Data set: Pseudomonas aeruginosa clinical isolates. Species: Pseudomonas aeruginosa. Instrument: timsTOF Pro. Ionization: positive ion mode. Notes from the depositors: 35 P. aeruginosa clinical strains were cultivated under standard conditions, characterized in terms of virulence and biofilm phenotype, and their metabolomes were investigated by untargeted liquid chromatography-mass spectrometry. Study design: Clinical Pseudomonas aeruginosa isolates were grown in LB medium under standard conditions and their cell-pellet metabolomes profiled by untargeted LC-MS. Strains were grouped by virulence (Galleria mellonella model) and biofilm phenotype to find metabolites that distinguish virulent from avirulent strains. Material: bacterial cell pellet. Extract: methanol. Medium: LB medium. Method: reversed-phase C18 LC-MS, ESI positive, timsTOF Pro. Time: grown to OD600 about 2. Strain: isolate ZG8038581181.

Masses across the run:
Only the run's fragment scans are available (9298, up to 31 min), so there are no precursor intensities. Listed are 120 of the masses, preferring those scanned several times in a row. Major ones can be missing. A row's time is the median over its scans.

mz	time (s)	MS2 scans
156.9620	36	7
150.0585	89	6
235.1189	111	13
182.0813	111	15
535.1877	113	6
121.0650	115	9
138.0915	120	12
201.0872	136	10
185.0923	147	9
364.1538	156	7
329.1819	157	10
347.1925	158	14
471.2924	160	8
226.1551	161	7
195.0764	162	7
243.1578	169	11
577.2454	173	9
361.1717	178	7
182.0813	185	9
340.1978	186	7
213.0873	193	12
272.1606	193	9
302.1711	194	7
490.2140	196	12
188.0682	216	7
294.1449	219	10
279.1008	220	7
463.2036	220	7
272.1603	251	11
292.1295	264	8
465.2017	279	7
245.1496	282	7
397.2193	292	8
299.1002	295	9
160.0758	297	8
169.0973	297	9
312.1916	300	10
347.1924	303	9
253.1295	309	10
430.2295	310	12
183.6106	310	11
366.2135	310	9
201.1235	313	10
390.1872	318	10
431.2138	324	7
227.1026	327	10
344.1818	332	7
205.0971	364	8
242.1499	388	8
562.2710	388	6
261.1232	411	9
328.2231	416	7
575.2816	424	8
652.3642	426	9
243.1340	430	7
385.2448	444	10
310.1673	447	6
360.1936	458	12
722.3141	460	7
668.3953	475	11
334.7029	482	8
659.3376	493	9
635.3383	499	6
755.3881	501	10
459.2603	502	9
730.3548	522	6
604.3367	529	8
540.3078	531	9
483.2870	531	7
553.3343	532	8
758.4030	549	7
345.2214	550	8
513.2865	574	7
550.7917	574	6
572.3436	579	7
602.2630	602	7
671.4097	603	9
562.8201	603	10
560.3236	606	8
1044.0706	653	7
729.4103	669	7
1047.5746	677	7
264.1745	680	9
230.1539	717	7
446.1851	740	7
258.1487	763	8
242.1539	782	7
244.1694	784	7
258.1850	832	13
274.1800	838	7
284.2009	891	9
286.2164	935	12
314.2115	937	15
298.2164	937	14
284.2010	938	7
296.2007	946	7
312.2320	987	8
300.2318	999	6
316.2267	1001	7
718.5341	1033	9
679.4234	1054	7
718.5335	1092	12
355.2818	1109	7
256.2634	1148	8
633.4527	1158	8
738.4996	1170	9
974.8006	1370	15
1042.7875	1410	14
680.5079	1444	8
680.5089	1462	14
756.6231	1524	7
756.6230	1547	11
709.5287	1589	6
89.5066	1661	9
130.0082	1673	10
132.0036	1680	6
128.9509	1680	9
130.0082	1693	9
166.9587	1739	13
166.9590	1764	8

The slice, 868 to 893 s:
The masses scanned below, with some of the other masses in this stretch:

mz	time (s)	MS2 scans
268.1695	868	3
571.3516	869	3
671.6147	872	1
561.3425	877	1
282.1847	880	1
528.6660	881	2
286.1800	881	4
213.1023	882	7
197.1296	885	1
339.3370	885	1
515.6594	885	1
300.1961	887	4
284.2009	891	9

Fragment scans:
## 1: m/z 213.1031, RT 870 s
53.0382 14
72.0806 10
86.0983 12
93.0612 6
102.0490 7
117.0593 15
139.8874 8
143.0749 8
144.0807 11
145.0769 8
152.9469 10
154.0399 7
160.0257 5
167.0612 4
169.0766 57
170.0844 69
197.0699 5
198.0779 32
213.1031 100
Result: Ion C13H13N2O+, likely [M+H]+ of C13H12N2O; structure open. This scan alone may not settle the call. Estimated probability 0.87.
Peak formulas, by exact mass: 53.0382 C4H5+ (C9H8N2O lost); 144.0807 C10H10N+ (C3H3NO lost); 145.0769 C9H9N2+ (C4H4O lost); 167.0612 C11H7N2+ (C2H6O lost); 169.0766 C11H9N2+ (C2H4O lost); 170.0844 C11H10N2+•; 213.1031 precursor
Ranked candidates for C13H12N2O [M+H]+: Harmine, COc1ccc2c(c1)[nH]c1c(C)nccc12: 39%; 6-Methoxyharman, COc1ccc2[nH]c3c(C)nccc3c2c1: 7%; none of these: 54%

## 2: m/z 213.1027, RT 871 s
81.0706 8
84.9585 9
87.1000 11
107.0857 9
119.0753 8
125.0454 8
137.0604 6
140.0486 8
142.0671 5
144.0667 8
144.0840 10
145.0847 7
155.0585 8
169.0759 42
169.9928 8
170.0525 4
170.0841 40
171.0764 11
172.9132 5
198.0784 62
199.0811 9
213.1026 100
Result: Ion C13H13N2O+, likely [M+H]+ of C13H12N2O; structure open. This scan alone may not settle the call. Estimated probability 0.81.
Peak formulas, by exact mass: 81.0706 C6H9+ (C7H4N2O lost); 169.0759 C11H9N2+ (C2H4O lost); 170.0841 C11H10N2+•; 198.0784 C12H10N2O+•; 213.1026 precursor
Ranked candidates for C13H12N2O [M+H]+: Harmine, COc1ccc2c(c1)[nH]c1c(C)nccc12: 35%; 6-Methoxyharman, COc1ccc2[nH]c3c(C)nccc3c2c1: 11%; 7-methoxy-1-methyl-2H-pyrido[3,4-b]indole, COc1ccc2c3cc[nH]c(C)c-3nc2c1: 9%; 7-methoxy-1-methyl-5H-pyrido[4,3-b]indole, COc1ccc2c(c1)[nH]c1ccnc(C)c12: 3%; none of these: 42%

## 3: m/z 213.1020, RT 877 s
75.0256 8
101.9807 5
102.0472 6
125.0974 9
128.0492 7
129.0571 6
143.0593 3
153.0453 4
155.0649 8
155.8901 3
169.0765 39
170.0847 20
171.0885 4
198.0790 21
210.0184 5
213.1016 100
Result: Likely Harmine, COc1ccc2c(c1)[nH]c1c(C)nccc12 (C13H12N2O, [M+H]+). Estimated probability 0.82. Likely class: Harmala alkaloids.
Peak formulas, by exact mass: 102.0472 C8H6+•; 128.0492 C9H6N+ (C4H7NO lost); 129.0571 C9H7N+•; 169.0765 C11H9N2+ (C2H4O lost); 170.0847 C11H10N2+•; 198.0790 C12H10N2O+•; 213.1016 precursor
Ranked candidates for C13H12N2O [M+H]+: Harmine, COc1ccc2c(c1)[nH]c1c(C)nccc12: 82%; none of these: 18%

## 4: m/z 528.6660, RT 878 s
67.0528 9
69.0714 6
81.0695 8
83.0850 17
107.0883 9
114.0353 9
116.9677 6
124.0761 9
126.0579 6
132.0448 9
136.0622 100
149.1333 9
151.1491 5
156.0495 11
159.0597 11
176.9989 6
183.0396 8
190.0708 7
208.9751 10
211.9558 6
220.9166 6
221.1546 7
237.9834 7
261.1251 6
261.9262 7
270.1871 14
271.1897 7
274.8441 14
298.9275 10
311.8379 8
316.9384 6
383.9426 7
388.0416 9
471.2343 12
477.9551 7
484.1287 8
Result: Small ions: 124.0761 C7H10NO+, 83.0850 C6H11+, 81.0695 C6H9+.

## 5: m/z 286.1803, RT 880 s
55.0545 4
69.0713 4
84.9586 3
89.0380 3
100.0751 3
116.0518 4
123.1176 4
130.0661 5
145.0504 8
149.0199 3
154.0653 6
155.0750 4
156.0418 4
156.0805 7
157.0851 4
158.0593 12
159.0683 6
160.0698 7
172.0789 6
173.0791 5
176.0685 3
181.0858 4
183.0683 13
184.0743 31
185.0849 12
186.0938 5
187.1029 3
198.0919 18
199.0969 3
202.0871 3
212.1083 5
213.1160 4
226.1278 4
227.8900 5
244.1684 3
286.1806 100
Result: Small ions: 156.0805 C11H10N+, 123.1176 C9H15+, 89.0380 C7H5+, 55.0545 C4H7+.

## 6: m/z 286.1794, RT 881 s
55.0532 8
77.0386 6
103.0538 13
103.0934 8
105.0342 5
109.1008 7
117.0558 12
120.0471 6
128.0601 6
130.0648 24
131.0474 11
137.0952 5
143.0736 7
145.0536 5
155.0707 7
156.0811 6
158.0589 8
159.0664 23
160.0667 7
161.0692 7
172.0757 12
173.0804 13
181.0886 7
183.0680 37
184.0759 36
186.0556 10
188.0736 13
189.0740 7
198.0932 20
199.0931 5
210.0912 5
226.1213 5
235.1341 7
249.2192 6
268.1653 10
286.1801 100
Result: Candidate ion formulas, none certain: C18H24NO2+, score 0.68. Top candidate: [M+H]+ of C18H23NO2. Assuming C18H24NO2+: fragment formulas: 186.0556 C11H8NO2+, 184.0759 C12H10NO+, 172.0757 C11H10NO+, 156.0811 C11H10N+, 130.0648 C9H8N+, 109.1008 C8H13+, 105.0342 C7H5O+, 103.0538 C8H7+, 77.0386 C6H5+. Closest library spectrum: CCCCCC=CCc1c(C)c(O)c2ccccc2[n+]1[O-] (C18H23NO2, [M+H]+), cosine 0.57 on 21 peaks; too weak to name it.

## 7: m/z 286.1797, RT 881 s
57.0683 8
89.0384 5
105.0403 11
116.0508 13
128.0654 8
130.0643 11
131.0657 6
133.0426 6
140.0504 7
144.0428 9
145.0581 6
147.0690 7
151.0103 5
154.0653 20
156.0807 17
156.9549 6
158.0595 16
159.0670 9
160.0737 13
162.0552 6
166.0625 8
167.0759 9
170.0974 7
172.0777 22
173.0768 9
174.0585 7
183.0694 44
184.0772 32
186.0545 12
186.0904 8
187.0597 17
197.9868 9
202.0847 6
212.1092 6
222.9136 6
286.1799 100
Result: Small ions: 156.0807 C11H10N+, 89.0384 C7H5+.

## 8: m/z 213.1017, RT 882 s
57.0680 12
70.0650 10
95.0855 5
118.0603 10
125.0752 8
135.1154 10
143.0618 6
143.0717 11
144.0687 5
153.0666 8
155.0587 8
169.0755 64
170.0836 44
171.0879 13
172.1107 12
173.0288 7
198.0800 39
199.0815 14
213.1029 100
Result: Ion formula C13H13N2O+; adduct and structure open. This scan alone may not settle the call.

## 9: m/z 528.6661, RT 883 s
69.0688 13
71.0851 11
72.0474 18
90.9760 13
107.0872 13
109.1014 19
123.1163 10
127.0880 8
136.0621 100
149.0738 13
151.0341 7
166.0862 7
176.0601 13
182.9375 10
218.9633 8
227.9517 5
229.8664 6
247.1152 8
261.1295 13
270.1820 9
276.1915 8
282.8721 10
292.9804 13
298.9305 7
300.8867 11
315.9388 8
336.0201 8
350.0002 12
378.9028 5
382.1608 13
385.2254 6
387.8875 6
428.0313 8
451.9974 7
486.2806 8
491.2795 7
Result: Small ions: 136.0621 C5H6N5+, 123.1163 C9H15+, 109.1014 C8H13+, 71.0851 C5H11+. Possible markers: 136.0621 (protonated adenine).

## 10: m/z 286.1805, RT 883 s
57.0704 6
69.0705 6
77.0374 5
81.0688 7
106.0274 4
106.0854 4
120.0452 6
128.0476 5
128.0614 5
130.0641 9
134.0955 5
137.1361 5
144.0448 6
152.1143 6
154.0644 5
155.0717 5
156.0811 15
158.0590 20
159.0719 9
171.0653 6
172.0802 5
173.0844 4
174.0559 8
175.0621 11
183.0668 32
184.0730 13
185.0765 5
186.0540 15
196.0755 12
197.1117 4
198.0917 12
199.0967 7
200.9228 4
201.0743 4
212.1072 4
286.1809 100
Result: Small ions: 156.0811 C11H10N+, 69.0705 C5H9+, 57.0704 C4H9+.

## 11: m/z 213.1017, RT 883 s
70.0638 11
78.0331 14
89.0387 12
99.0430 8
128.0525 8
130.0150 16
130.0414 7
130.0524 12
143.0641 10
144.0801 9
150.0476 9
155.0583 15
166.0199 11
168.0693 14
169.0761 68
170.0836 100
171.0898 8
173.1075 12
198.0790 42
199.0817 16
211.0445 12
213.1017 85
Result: Likely Harmine, COc1ccc2c(c1)[nH]c1c(C)nccc12 (C13H12N2O, [M+H]+). Estimated probability 0.83. Likely class: Harmala alkaloids.
Peak formulas, by exact mass: 78.0331 C5H4N+ (C8H9NO lost); 89.0387 C7H5+ (C6H8N2O lost); 130.0524 C8H6N2+•; 144.0801 C10H10N+ (C3H3NO lost); 168.0693 C11H8N2+•; 169.0761 C11H9N2+ (C2H4O lost); 170.0836 C11H10N2+•; 198.0790 C12H10N2O+•; 213.1017 precursor
Ranked candidates for C13H12N2O [M+H]+: Harmine, COc1ccc2c(c1)[nH]c1c(C)nccc12: 83%; none of these: 17%

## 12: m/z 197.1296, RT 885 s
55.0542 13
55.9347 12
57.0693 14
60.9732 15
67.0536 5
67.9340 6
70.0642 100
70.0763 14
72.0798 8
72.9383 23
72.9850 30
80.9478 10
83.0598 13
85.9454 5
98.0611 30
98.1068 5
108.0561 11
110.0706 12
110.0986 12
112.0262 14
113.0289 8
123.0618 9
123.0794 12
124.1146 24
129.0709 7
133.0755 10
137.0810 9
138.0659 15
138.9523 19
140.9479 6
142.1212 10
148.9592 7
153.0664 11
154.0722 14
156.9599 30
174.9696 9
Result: Small ions: 153.0664 C7H9N2O2+, 83.0598 C4H7N2+, 57.0693 C4H9+, 55.0542 C4H7+.

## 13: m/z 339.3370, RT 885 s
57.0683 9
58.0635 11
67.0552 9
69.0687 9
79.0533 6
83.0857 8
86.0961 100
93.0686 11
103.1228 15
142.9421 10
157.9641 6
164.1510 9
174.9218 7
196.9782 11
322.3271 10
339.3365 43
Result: Best ion formula, uncertain: C21H43N2O+. Estimated probability 0.79.
Peak formulas, by exact mass: 67.0552 C5H7+; 83.0857 C6H11+; 86.0961 C5H12N+; 103.1228 C5H15N2+; 339.3365 precursor

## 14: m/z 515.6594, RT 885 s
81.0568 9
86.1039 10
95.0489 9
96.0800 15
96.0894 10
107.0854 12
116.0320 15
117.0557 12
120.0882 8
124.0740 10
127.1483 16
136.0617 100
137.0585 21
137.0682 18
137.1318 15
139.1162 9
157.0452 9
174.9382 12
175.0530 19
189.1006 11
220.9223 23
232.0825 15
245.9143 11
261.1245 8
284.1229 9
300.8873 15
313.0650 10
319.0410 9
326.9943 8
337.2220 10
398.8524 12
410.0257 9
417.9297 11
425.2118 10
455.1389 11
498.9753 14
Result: Small ions: 136.0617 C5H6N5+, 127.1483 C9H19+, 107.0854 C8H11+. Possible markers: 136.0617 (protonated adenine).

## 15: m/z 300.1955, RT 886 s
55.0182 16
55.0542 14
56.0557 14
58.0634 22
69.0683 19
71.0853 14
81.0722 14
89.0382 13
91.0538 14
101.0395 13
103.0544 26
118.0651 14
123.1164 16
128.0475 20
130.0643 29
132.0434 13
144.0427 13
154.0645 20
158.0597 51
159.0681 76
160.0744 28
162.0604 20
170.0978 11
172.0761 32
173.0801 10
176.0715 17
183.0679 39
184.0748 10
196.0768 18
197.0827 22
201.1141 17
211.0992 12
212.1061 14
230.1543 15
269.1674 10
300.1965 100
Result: Ion formula C19H26NO2+; adduct and structure open. Estimated probability 0.98.
Peak formulas, by exact mass: 55.0182 C3H3O+; 55.0542 C4H7+; 71.0853 C5H11+; 89.0382 C7H5+; 91.0538 C7H7+; 101.0395 C8H5+ (C11H21NO2 lost); 103.0544 C8H7+ (C11H19NO2 lost); 118.0651 C8H8N+ (C11H18O2 lost); 123.1164 C9H15+ (C10H11NO2 lost); 130.0643 C9H8N+ (C10H18O2 lost); 154.0645 C11H8N+ (C8H18O2 lost); 158.0597 C10H8NO+ (C9H18O lost); 159.0681 C10H9NO+•; 172.0761 C11H10NO+ (C8H16O lost); 176.0715 C10H10NO2+ (C9H16 lost); 183.0679 C12H9NO+•; 184.0748 C12H10NO+ (C7H16O lost); 197.0827 C13H11NO+•; 201.1141 C13H15NO+•; 211.0992 C14H13NO+•; 230.1543 C15H20NO+ (C4H6O lost); 300.1965 precursor

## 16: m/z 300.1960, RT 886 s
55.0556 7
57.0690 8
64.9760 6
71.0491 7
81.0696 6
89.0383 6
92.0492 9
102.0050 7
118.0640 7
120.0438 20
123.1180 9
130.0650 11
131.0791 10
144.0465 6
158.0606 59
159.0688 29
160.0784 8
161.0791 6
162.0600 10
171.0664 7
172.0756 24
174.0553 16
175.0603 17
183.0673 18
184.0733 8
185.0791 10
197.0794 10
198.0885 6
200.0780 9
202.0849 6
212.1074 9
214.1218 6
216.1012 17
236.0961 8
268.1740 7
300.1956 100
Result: Ion formula C19H26NO2+; adduct and structure open. Estimated probability 0.99.
Peak formulas, by exact mass: 57.0690 C4H9+; 71.0491 C4H7O+; 81.0696 C6H9+; 89.0383 C7H5+; 92.0492 C6H6N+; 120.0438 C7H6NO+ (C12H20O lost); 130.0650 C9H8N+ (C10H18O2 lost); 158.0606 C10H8NO+ (C9H18O lost); 159.0688 C10H9NO+•; 172.0756 C11H10NO+ (C8H16O lost); 174.0553 C10H8NO2+ (C9H18 lost); 183.0673 C12H9NO+•; 212.1074 C14H14NO+ (C5H12O lost); 216.1012 C13H14NO2+ (C6H12 lost); 300.1956 precursor

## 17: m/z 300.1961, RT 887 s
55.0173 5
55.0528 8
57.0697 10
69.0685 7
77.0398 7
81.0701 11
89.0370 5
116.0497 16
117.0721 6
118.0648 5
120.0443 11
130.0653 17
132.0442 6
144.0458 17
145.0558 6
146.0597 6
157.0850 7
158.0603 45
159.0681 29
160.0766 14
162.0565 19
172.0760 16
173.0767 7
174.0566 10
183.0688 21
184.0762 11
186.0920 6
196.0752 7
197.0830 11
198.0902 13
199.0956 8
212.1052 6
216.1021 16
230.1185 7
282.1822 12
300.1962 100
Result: Ion C19H26NO2+, likely [M+H]+ of C19H25NO2; structure open. Estimated probability 0.94. Likely class: Quinolines and derivatives.
Peak formulas, by exact mass: 55.0173 C3H3O+; 57.0697 C4H9+; 81.0701 C6H9+; 116.0497 C8H6N+ (C11H20O2 lost); 118.0648 C8H8N+ (C11H18O2 lost); 120.0443 C7H6NO+ (C12H20O lost); 130.0653 C9H8N+ (C10H18O2 lost); 132.0442 C8H6NO+ (C11H20O lost); 146.0597 C9H8NO+ (C10H18O lost); 158.0603 C10H8NO+ (C9H18O lost); 159.0681 C10H9NO+•; 160.0766 C10H10NO+ (C9H16O lost); 172.0760 C11H10NO+ (C8H16O lost); 183.0688 C12H9NO+•; 184.0762 C12H10NO+ (C7H16O lost); 186.0920 C12H12NO+ (C7H14O lost); 197.0830 C13H11NO+•; 216.1021 C13H14NO2+ (C6H12 lost); 230.1185 C14H16NO2+ (C5H10 lost); 300.1962 precursor

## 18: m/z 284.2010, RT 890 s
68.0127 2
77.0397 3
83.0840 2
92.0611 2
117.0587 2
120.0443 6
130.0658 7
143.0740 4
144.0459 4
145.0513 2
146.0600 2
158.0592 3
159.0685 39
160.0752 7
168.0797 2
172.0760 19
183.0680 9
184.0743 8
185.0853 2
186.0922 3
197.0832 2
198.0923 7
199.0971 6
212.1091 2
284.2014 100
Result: Ion C19H26NO+, likely [M+H]+ of C19H25NO; structure open. Estimated probability 0.95. Likely class: Quinolines and derivatives.
Peak formulas, by exact mass: 68.0127 C3H2NO+; 120.0443 C7H6NO+ (C12H20 lost); 130.0658 C9H8N+ (C10H18O lost); 146.0600 C9H8NO+ (C10H18 lost); 158.0592 C10H8NO+ (C9H18 lost); 159.0685 C10H9NO+•; 160.0752 C10H10NO+ (C9H16 lost); 172.0760 C11H10NO+ (C8H16 lost); 186.0922 C12H12NO+ (C7H14 lost); 198.0923 C13H12NO+ (C6H14 lost); 284.2014 precursor

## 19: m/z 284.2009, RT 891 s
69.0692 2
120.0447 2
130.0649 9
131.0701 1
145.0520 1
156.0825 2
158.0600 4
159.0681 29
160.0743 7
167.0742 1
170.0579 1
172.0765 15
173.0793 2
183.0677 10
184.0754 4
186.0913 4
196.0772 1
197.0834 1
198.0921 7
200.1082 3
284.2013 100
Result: Ion C19H26NO+, likely [M+H]+ of C19H25NO; structure open. Estimated probability 0.97. Likely class: Quinolines and derivatives.
Peak formulas, by exact mass: 69.0692 C5H9+; 120.0447 C7H6NO+ (C12H20 lost); 130.0649 C9H8N+ (C10H18O lost); 158.0600 C10H8NO+ (C9H18 lost); 159.0681 C10H9NO+•; 172.0765 C11H10NO+ (C8H16 lost); 184.0754 C12H10NO+ (C7H16 lost); 186.0913 C12H12NO+ (C7H14 lost); 198.0921 C13H12NO+ (C6H14 lost); 284.2013 precursor

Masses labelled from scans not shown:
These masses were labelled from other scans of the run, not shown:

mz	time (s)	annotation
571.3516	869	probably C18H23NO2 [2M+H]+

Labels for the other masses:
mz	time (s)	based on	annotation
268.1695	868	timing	probably [M+H-H2O]+ of the molecule that gives 571.3516 (C18H23NO2)
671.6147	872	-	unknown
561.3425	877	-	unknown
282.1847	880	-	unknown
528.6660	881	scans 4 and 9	unknown
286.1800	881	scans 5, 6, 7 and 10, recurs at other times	unknown (perhaps background, or a peak's tail)
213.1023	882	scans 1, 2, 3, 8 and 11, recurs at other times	likely Harmine, C13H12N2O [M+H]+ (perhaps background, or a peak's tail)
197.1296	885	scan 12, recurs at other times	unknown (perhaps background, or a peak's tail)
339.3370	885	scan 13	tentatively C21H43N2O+
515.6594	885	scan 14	unknown
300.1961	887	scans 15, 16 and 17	probably C19H25NO2 [M+H]+
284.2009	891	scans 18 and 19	probably C19H25NO [M+H]+

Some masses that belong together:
- At 869 s, 2 masses probably come from one molecule, C18H23NO2: 571.3516 [2M+H]+ and 268.1695 [M+H-H2O]+.